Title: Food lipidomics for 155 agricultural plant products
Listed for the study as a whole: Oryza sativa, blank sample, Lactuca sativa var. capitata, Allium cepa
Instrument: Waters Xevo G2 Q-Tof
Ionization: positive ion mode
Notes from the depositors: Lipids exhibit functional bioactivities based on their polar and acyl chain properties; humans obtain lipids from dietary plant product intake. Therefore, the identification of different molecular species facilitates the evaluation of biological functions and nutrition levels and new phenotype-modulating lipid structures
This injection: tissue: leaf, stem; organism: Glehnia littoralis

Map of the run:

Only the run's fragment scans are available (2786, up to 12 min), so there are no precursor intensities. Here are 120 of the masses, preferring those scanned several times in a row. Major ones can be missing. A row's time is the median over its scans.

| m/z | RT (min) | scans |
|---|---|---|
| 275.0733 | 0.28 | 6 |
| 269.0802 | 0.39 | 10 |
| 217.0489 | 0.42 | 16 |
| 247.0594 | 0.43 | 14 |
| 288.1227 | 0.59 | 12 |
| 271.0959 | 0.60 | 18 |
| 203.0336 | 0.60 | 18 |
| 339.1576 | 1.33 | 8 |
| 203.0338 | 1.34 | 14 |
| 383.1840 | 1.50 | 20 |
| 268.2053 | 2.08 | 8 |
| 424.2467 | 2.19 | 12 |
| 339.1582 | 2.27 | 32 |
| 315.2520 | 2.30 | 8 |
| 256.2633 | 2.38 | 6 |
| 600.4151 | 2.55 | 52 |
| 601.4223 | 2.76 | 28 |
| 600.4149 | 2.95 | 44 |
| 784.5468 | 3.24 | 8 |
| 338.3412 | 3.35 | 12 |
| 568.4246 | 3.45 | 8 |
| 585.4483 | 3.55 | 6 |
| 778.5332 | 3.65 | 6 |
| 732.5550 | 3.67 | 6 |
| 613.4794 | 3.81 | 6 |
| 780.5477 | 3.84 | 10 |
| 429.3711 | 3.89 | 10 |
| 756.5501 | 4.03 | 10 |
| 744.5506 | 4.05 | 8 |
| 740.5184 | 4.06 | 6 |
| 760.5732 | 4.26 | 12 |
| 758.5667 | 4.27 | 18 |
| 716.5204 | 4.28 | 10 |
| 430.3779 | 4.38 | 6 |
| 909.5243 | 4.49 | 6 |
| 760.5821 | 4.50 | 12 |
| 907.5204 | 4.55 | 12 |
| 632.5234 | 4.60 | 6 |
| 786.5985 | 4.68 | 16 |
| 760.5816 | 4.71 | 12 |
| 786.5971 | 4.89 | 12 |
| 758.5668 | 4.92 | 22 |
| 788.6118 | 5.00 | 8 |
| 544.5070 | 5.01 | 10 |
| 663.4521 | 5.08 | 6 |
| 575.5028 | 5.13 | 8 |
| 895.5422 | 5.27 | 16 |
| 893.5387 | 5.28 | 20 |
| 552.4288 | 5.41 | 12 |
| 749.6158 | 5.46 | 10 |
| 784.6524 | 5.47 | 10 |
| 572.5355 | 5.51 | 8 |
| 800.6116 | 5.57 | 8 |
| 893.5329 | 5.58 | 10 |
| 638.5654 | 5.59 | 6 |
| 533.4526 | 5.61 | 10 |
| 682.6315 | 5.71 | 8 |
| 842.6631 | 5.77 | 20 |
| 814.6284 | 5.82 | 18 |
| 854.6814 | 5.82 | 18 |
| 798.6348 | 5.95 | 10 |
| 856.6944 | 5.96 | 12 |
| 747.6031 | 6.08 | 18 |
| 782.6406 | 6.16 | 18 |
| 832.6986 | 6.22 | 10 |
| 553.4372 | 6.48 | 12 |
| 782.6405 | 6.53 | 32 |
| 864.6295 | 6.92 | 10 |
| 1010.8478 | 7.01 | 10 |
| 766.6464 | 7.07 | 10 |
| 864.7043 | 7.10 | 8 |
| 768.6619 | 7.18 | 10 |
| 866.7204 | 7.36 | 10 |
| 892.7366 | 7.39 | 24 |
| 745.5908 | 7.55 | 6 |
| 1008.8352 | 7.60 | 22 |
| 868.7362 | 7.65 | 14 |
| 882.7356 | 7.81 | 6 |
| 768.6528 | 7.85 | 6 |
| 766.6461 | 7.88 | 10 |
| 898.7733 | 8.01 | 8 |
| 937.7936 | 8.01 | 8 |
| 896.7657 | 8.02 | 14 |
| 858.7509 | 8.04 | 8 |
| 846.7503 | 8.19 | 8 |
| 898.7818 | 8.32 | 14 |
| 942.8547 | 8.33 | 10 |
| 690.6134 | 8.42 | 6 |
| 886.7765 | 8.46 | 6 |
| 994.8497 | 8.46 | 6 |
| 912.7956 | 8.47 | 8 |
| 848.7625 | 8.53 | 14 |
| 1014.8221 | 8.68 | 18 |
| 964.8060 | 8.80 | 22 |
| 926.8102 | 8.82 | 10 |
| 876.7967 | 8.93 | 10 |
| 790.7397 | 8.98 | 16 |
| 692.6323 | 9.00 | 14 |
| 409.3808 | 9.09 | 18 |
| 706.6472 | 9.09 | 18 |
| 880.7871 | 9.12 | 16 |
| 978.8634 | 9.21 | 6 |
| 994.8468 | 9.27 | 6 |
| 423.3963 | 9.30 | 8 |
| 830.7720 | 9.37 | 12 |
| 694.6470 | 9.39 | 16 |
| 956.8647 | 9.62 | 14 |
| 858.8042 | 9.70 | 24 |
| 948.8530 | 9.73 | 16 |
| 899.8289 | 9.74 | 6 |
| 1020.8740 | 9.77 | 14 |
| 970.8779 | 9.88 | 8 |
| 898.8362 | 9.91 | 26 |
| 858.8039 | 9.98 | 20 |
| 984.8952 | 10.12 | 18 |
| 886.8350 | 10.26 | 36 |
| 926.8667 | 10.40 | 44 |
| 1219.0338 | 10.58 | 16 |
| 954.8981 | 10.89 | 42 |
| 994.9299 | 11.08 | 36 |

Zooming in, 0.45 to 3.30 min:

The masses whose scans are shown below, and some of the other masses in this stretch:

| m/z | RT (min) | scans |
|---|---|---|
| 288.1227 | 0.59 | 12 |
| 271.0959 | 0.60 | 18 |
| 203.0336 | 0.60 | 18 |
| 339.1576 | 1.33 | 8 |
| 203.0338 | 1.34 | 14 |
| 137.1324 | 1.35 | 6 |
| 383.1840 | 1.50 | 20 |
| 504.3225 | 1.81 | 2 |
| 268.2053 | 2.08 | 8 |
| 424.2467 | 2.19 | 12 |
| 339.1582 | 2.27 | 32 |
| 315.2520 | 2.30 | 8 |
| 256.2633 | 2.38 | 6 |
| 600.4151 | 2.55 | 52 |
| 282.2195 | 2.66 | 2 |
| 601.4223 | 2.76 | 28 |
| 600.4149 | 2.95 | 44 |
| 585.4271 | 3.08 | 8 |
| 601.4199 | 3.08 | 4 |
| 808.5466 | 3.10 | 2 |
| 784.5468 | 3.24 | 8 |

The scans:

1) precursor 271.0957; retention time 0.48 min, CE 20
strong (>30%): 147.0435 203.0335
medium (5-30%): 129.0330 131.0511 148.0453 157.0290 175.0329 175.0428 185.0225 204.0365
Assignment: The ion is C16H15O4+. (p = 1.00). Likely class: Coumarins and derivatives.
Assigned peaks:
- 203.0335 C11H7O4+ loss of C5H8
- 147.0435 C9H7O2+
- 129.0330 C9H5O+

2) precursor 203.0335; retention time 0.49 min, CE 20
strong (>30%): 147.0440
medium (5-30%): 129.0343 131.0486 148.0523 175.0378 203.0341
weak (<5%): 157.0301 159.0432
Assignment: The ion is C11H7O4+. (p = 1.00). Likely class: Coumarins and derivatives.
Assigned peaks:
- 203.0341 precursor
- 175.0378 C10H7O3+ loss of CO
- 147.0440 C9H7O2+ loss of C2O2
- 131.0486 C9H7O+ loss of C2O3
- 129.0343 C9H5O+ loss of C2H2O3

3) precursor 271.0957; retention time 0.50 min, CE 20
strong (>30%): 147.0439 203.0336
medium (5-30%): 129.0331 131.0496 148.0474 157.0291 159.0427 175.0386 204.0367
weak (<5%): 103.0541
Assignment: The ion is C16H15O4+. (p = 1.00). Likely class: Coumarins and derivatives.
Assigned peaks:
- 203.0336 C11H7O4+ loss of C5H8
- 175.0386 C10H7O3+ loss of C6H8O
- 159.0427 C10H7O2+
- 147.0439 C9H7O2+
- 131.0496 C9H7O+
- 129.0331 C9H5O+

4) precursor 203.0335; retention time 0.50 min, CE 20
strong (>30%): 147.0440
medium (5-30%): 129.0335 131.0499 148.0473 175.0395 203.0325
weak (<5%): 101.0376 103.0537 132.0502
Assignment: The ion is C11H7O4+. (p = 1.00). Likely class: Coumarins and derivatives.
Assigned peaks:
- 203.0325 precursor
- 175.0395 C10H7O3+ loss of CO
- 147.0440 C9H7O2+ loss of C2O2
- 131.0499 C9H7O+ loss of C2O3
- 129.0335 C9H5O+ loss of C2H2O3
- 103.0537 C8H7+ loss of C3O4

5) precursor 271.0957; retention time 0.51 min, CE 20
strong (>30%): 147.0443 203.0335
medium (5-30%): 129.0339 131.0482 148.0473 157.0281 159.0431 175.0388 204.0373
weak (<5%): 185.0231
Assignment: The ion is C16H15O4+. (p = 1.00). Likely class: Coumarins and derivatives.
Assigned peaks:
- 203.0335 C11H7O4+ loss of C5H8
- 175.0388 C10H7O3+ loss of C6H8O
- 159.0431 C10H7O2+
- 147.0443 C9H7O2+
- 131.0482 C9H7O+
- 129.0339 C9H5O+

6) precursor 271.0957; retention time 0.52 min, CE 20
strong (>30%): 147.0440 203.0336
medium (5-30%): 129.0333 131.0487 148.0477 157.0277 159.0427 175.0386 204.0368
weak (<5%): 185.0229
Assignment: The ion is C16H15O4+. (p = 1.00). Likely class: Coumarins and derivatives.
Assigned peaks:
- 203.0336 C11H7O4+ loss of C5H8
- 175.0386 C10H7O3+ loss of C6H8O
- 147.0440 C9H7O2+
- 131.0487 C9H7O+
- 129.0333 C9H5O+

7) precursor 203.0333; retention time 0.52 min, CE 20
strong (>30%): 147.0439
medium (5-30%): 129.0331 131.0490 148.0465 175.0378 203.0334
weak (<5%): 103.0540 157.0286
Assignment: The ion is C11H7O4+. (p = 1.00). Likely class: Coumarins and derivatives.
Assigned peaks:
- 203.0334 precursor
- 175.0378 C10H7O3+ loss of CO
- 147.0439 C9H7O2+ loss of C2O2
- 131.0490 C9H7O+ loss of C2O3
- 129.0331 C9H5O+ loss of C2H2O3

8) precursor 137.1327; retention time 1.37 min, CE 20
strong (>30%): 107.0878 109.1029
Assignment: Best ion formula, uncertain: C10H17+. May be an in-source fragment. Some main peaks are unassigned, so the spectrum may be mixed.

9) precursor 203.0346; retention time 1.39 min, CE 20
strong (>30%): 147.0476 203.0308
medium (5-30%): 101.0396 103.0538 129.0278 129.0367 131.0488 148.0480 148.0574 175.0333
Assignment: By mass alone: 101.0396 C8H5+.

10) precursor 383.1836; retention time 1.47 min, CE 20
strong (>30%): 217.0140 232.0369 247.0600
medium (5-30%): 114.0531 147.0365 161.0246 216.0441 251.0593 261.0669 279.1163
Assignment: Best ion formula, uncertain: C23H27O5+. (p = 0.53).
Assigned peaks:
- 279.1163 C22H15+
- 247.0600 C13H11O5+
- 232.0369 C12H8O5+•

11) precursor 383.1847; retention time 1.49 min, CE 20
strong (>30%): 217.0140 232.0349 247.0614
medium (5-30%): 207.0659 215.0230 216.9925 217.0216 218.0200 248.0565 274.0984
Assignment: Best ion formula, uncertain: C23H27O5+. (p = 0.57).
Assigned peaks:
- 247.0614 C13H11O5+
- 232.0349 C12H8O5+•
- 207.0659 C11H11O4+

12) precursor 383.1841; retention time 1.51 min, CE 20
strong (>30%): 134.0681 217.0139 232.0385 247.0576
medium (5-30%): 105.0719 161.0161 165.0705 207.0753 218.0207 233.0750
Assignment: Best ion formula, uncertain: C23H27O5+.

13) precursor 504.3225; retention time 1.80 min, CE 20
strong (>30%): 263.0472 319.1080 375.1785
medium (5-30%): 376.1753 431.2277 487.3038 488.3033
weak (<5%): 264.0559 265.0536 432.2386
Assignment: Best ion formula, uncertain: C29H47NO4P+. A better scan would help confirm this. Some main peaks are unassigned, so the spectrum may be mixed.

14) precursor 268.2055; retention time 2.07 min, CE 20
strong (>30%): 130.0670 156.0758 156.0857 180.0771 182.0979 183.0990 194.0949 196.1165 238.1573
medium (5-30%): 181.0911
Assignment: Best ion formula, uncertain: C19H26N+. Some main peaks are unassigned, so the spectrum may be mixed.

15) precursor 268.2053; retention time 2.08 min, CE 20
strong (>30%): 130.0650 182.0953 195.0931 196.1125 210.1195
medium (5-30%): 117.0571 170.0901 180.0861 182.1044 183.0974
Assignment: Best ion formula, uncertain: C19H26N+. Some main peaks are unassigned, so the spectrum may be mixed.

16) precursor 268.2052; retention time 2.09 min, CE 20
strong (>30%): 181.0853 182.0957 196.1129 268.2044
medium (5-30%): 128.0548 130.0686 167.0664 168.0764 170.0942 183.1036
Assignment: Best ion formula, uncertain: C19H26N+. A better scan would help confirm this. (p = 0.80).
Assigned peaks:
- 268.2044 precursor
- 196.1129 C14H14N+ loss of C5H12
- 183.1036 C13H13N+•
- 182.0957 C13H12N+ loss of C6H14

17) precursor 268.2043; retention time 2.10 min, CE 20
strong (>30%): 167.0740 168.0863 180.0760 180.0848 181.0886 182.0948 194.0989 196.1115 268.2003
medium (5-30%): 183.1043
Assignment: No annotation.

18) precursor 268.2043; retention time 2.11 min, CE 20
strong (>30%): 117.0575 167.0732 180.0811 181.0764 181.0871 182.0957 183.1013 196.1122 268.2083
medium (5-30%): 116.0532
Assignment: Best ion formula, uncertain: C19H26N+. Some main peaks are unassigned, so the spectrum may be mixed.

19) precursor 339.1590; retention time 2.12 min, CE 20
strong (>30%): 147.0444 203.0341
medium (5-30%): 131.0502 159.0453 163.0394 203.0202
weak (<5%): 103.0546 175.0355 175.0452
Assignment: [M+H]+ of C21H22O4; best candidate, uncertain: Bergamottin, CC(C)=CCCC(C)=CCOc1c2ccoc2cc2oc(=O)ccc12. A better scan would help confirm this. (p = 0.54).
Ranked candidates for C21H22O4 [M+H]+:
- 0.54 Bergamottin, CC(C)=CCCC(C)=CCOc1c2ccoc2cc2oc(=O)ccc12
- 0.05 CC(C)=CCCC(C)=CCOc1cc(=O)oc2cc3occc3cc12
- 0.05 C=CC(C)(CCC=C(C)C)Oc1c2ccoc2cc2oc(=O)ccc12
- 0.04 8-geranyloxypsoralen, CC(C)=CCCC(C)=CCOc1c2occc2cc2ccc(=O)oc12
- 0.32 something else
Assigned peaks:
- 203.0341 C11H7O4+
- 163.0394 C9H7O3+
- 147.0444 C9H7O2+

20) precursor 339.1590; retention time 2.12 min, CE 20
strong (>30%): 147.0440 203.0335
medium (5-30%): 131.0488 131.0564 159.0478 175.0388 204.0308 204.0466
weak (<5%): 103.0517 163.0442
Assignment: [M+H]+ of C21H22O4; best candidate, uncertain: Bergamottin, CC(C)=CCCC(C)=CCOc1c2ccoc2cc2oc(=O)ccc12. A better scan would help confirm this. (p = 0.54).
Ranked candidates for C21H22O4 [M+H]+:
- 0.54 Bergamottin, CC(C)=CCCC(C)=CCOc1c2ccoc2cc2oc(=O)ccc12
- 0.05 CC(C)=CCCC(C)=CCOc1cc(=O)oc2cc3occc3cc12
- 0.05 C=CC(C)(CCC=C(C)C)Oc1c2ccoc2cc2oc(=O)ccc12
- 0.04 8-geranyloxypsoralen, CC(C)=CCCC(C)=CCOc1c2occc2cc2ccc(=O)oc12
- 0.32 something else
Assigned peaks:
- 203.0335 C11H7O4+
- 175.0388 C10H7O3+
- 147.0440 C9H7O2+
- 131.0488 C9H7O+

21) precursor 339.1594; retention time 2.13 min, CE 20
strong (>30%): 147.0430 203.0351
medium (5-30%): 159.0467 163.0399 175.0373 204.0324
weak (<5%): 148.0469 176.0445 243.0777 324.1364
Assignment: [M+H]+ of C21H22O4; best candidate, uncertain: Bergamottin, CC(C)=CCCC(C)=CCOc1c2ccoc2cc2oc(=O)ccc12. (p = 0.58). Likely class: Coumarins and derivatives.
Ranked candidates for C21H22O4 [M+H]+:
- 0.58 Bergamottin, CC(C)=CCCC(C)=CCOc1c2ccoc2cc2oc(=O)ccc12
- 0.06 CC(C)=CCCC(C)=CCOc1cc(=O)oc2cc3occc3cc12
- 0.05 C=CC(C)(CCC=C(C)C)Oc1c2ccoc2cc2oc(=O)ccc12
- 0.04 8-geranyloxypsoralen, CC(C)=CCCC(C)=CCOc1c2occc2cc2ccc(=O)oc12
- 0.27 something else
Assigned peaks:
- 203.0351 C11H7O4+
- 163.0399 C9H7O3+
- 147.0430 C9H7O2+

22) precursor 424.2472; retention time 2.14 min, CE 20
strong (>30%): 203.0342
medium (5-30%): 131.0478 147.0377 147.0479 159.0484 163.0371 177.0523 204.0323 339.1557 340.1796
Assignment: Best ion formula, uncertain: C26H34NO4+. (p = 0.57).
Assigned peaks:
- 203.0342 C11H7O4+
- 131.0478 C9H7O+

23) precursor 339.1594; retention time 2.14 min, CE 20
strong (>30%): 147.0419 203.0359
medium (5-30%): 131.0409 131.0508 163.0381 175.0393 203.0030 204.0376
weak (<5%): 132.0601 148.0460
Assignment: The ion is C21H23O4+. A better scan would help confirm this. Some main peaks are unassigned, so the spectrum may be mixed.

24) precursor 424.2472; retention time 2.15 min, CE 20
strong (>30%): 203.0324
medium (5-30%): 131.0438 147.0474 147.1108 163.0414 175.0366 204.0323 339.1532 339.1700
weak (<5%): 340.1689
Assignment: Best ion formula, uncertain: C26H34NO4+. A better scan would help confirm this. (p = 0.79).
Assigned peaks:
- 340.1689 C24H22NO+
- 203.0324 C11H7O4+

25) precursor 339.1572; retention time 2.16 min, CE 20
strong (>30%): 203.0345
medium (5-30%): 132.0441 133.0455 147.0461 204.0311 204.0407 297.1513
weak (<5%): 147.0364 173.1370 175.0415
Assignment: [M+H]+ of C21H22O4; a weak lead is Bergamottin, CC(C)=CCCC(C)=CCOc1c2ccoc2cc2oc(=O)ccc12 or something close to it. A better scan would help confirm this. (p = 0.52).
Ranked candidates for C21H22O4 [M+H]+:
- 0.32 Bergamottin, CC(C)=CCCC(C)=CCOc1c2ccoc2cc2oc(=O)ccc12
- 0.08 C=CC(C)(CCC=C(C)C)Oc1c2ccoc2cc2oc(=O)ccc12
- 0.07 Archangelin, CC1=C(COc2c3ccoc3cc3oc(=O)ccc23)CCC(C)(C)C1
- 0.05 CC(C)=CCCC(C)=CCOc1cc(=O)oc2cc3occc3cc12
- 0.04 8-geranyloxypsoralen, CC(C)=CCCC(C)=CCOc1c2occc2cc2ccc(=O)oc12
- 0.44 something else
Assigned peaks:
- 203.0345 C11H7O4+

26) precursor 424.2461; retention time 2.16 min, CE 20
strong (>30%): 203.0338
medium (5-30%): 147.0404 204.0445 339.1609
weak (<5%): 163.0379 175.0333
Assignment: Best ion formula, uncertain: C26H34NO4+. A better scan would help confirm this. (p = 0.79).
Assigned peaks:
- 203.0338 C11H7O4+
- 163.0379 C9H7O3+

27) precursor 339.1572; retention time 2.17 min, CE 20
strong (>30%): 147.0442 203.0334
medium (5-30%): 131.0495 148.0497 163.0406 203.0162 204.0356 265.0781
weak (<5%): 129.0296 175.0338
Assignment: [M+H]+ of C21H22O4; a weak lead is Bergamottin, CC(C)=CCCC(C)=CCOc1c2ccoc2cc2oc(=O)ccc12 or something close to it. A better scan would help confirm this. (p = 0.52).
Ranked candidates for C21H22O4 [M+H]+:
- 0.32 Bergamottin, CC(C)=CCCC(C)=CCOc1c2ccoc2cc2oc(=O)ccc12
- 0.08 C=CC(C)(CCC=C(C)C)Oc1c2ccoc2cc2oc(=O)ccc12
- 0.07 Archangelin, CC1=C(COc2c3ccoc3cc3oc(=O)ccc23)CCC(C)(C)C1
- 0.05 CC(C)=CCCC(C)=CCOc1cc(=O)oc2cc3occc3cc12
- 0.04 8-geranyloxypsoralen, CC(C)=CCCC(C)=CCOc1c2occc2cc2ccc(=O)oc12
- 0.44 something else
Assigned peaks:
- 203.0334 C11H7O4+
- 147.0442 C9H7O2+
- 131.0495 C9H7O+

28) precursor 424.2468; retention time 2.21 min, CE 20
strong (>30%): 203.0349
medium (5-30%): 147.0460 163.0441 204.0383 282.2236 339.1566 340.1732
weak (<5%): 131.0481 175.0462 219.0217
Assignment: Best ion formula, uncertain: C26H34NO4+. (p = 0.80).
Assigned peaks:
- 339.1566 C21H23O4+ loss of C5H11N
- 203.0349 C11H7O4+
- 131.0481 C9H7O+

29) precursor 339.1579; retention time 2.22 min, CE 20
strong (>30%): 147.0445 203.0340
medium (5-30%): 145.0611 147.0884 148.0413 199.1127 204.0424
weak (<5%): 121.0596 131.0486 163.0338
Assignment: Likely Bergamottin, CC(C)=CCCC(C)=CCOc1c2ccoc2cc2oc(=O)ccc12 or a close isomer (C21H22O4, [M+H]+). (p = 0.76). Likely class: Coumarins and derivatives.
Ranked candidates for C21H22O4 [M+H]+:
- 0.26 Bergamottin, CC(C)=CCCC(C)=CCOc1c2ccoc2cc2oc(=O)ccc12
- 0.12 C=CC(C)(CCC=C(C)C)Oc1c2ccoc2cc2oc(=O)ccc12
- 0.11 CC(C)=CCCC(C)=CCOc1cc(=O)oc2cc3occc3cc12
- 0.07 8-geranyloxypsoralen, CC(C)=CCCC(C)=CCOc1c2occc2cc2ccc(=O)oc12
- 0.04 4-(2,7-dimethylocta-2,6-dienoxy)furo[3,2-g]chromen-7-one, CC(C)=CCCC=C(C)COc1c2ccoc2cc2oc(=O)ccc12
- 0.40 something else
Assigned peaks:
- 203.0340 C11H7O4+
- 199.1127 C14H15O+
- 147.0445 C9H7O2+

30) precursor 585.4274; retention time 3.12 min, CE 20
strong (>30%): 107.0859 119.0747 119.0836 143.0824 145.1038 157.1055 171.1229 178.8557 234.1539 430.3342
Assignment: Best ion formula, uncertain: C40H57O3+. Some main peaks are unassigned, so the spectrum may be mixed.

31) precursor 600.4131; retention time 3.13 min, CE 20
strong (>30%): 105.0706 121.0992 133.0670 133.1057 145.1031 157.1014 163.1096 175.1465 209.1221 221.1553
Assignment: By mass alone: 157.1014 C12H13+, 105.0706 C8H9+.

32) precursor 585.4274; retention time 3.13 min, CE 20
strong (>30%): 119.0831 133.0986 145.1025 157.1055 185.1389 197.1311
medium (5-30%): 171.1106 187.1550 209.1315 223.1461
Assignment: The ion is C40H57O3+. Some main peaks are unassigned, so the spectrum may be mixed.

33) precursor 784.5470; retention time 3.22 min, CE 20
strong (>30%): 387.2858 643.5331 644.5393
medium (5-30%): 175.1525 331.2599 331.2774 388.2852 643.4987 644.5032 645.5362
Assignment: Likely formula C43H78NO9P ([M+H]+, ion C43H79NO9P+). (p = 0.79).
Assigned peaks:
- 645.5362 C41H74O3P+
- 643.5331 C41H71O5+
- 388.2852 C24H38NO3+

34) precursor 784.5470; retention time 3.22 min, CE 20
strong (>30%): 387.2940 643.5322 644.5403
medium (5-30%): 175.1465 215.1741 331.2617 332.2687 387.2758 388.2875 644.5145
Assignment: A weak lead: PE 38:4;O, C43H78NO9P, [M+H]+. A better scan would help confirm this. (p = 0.69).
Assigned peaks:
- 644.5403 C37H75NO5P+
- 644.5145 C40H71NO3P+
- 643.5322 C41H71O5+
- 387.2940 C28H37N+•
- 331.2617 C22H35O2+

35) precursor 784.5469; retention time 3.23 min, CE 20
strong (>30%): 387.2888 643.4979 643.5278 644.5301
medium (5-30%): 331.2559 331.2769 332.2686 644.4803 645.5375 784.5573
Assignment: Best ion formula, uncertain: C43H79NO9P+. (p = 0.75). Likely class: Glycerophospholipids.
Assigned peaks:
- 645.5375 C41H74O3P+
- 643.5278 C41H71O5+
- 387.2888 C25H39O3+

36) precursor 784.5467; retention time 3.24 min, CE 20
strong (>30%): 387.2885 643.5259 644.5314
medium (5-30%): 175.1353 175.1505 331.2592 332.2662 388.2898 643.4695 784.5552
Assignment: Best ion formula, uncertain: C43H79NO9P+. (p = 0.75). Likely class: Glycerophospholipids.
Assigned peaks:
- 784.5552 precursor
- 644.5314 C41H73O3P+•
- 643.5259 C41H71O5+
- 643.4695 C36H68O7P+
- 387.2885 C25H39O3+

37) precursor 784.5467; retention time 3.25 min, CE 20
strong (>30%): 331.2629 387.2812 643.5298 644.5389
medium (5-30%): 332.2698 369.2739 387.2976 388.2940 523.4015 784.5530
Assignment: Likely formula C43H78NO9P ([M+H]+, ion C43H79NO9P+). (p = 0.78).
Assigned peaks:
- 784.5530 precursor
- 644.5389 C37H75NO5P+
- 643.5298 C41H71O5+
- 523.4015 C31H55O6+
- 388.2940 C25H40O3+•
- 369.2739 C18H42O5P+
- 331.2629 C22H35O2+

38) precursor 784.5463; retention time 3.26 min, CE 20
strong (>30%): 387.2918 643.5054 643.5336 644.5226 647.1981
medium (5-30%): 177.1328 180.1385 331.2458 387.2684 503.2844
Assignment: A weak lead: PE 38:4;O, C43H78NO9P, [M+H]+. A better scan would help confirm this. (p = 0.69).
Assigned peaks:
- 644.5226 C40H70NO5+
- 643.5336 C41H71O5+
- 643.5054 C37H72O6P+
- 387.2684 C28H35O+
- 331.2458 C18H35O5+
- 180.1385 C11H18NO+

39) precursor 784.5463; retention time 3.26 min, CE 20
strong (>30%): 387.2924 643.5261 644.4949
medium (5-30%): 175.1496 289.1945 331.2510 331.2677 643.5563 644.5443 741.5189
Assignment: Likely the lipid PE 38:4;O (C43H78NO9P, [M+H]+). (p = 0.75).
Assigned peaks:
- 644.4949 C40H69O4P+•
- 643.5261 C41H71O5+
- 387.2924 C28H37N+•
- 331.2510 C21H33NO2+•
- 289.1945 C22H25+

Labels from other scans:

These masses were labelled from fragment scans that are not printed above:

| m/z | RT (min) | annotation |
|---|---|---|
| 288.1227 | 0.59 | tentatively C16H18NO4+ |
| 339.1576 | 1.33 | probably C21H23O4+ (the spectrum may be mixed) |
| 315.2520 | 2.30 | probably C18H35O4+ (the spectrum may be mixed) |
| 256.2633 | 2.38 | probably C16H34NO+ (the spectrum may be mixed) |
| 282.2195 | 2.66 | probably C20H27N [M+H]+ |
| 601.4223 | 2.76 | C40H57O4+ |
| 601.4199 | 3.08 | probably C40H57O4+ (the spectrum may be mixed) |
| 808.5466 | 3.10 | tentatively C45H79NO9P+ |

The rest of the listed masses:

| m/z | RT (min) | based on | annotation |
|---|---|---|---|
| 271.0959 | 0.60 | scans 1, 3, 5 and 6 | C16H15O4+ |
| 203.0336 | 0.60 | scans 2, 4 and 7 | C11H7O4+ |
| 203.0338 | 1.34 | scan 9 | not assigned |
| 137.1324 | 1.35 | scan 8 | tentatively C10H17+ (the spectrum may be mixed) |
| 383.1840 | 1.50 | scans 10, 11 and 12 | tentatively C23H27O5+ |
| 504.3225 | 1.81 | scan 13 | tentatively C29H47NO4P+ (the spectrum may be mixed) |
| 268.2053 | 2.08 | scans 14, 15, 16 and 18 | tentatively C19H26N+ (the spectrum may be mixed) |
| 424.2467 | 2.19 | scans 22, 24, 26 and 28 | tentatively C26H34NO4+ |
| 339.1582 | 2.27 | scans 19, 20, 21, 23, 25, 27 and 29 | likely Bergamottin or an isomer, C21H22O4 [M+H]+ |
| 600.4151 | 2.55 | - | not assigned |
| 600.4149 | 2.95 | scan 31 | not assigned |
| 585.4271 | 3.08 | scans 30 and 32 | tentatively C40H57O3+ (the spectrum may be mixed) |
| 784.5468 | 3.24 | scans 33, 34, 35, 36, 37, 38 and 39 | likely PE 38:4;O, C43H78NO9P [M+H]+ |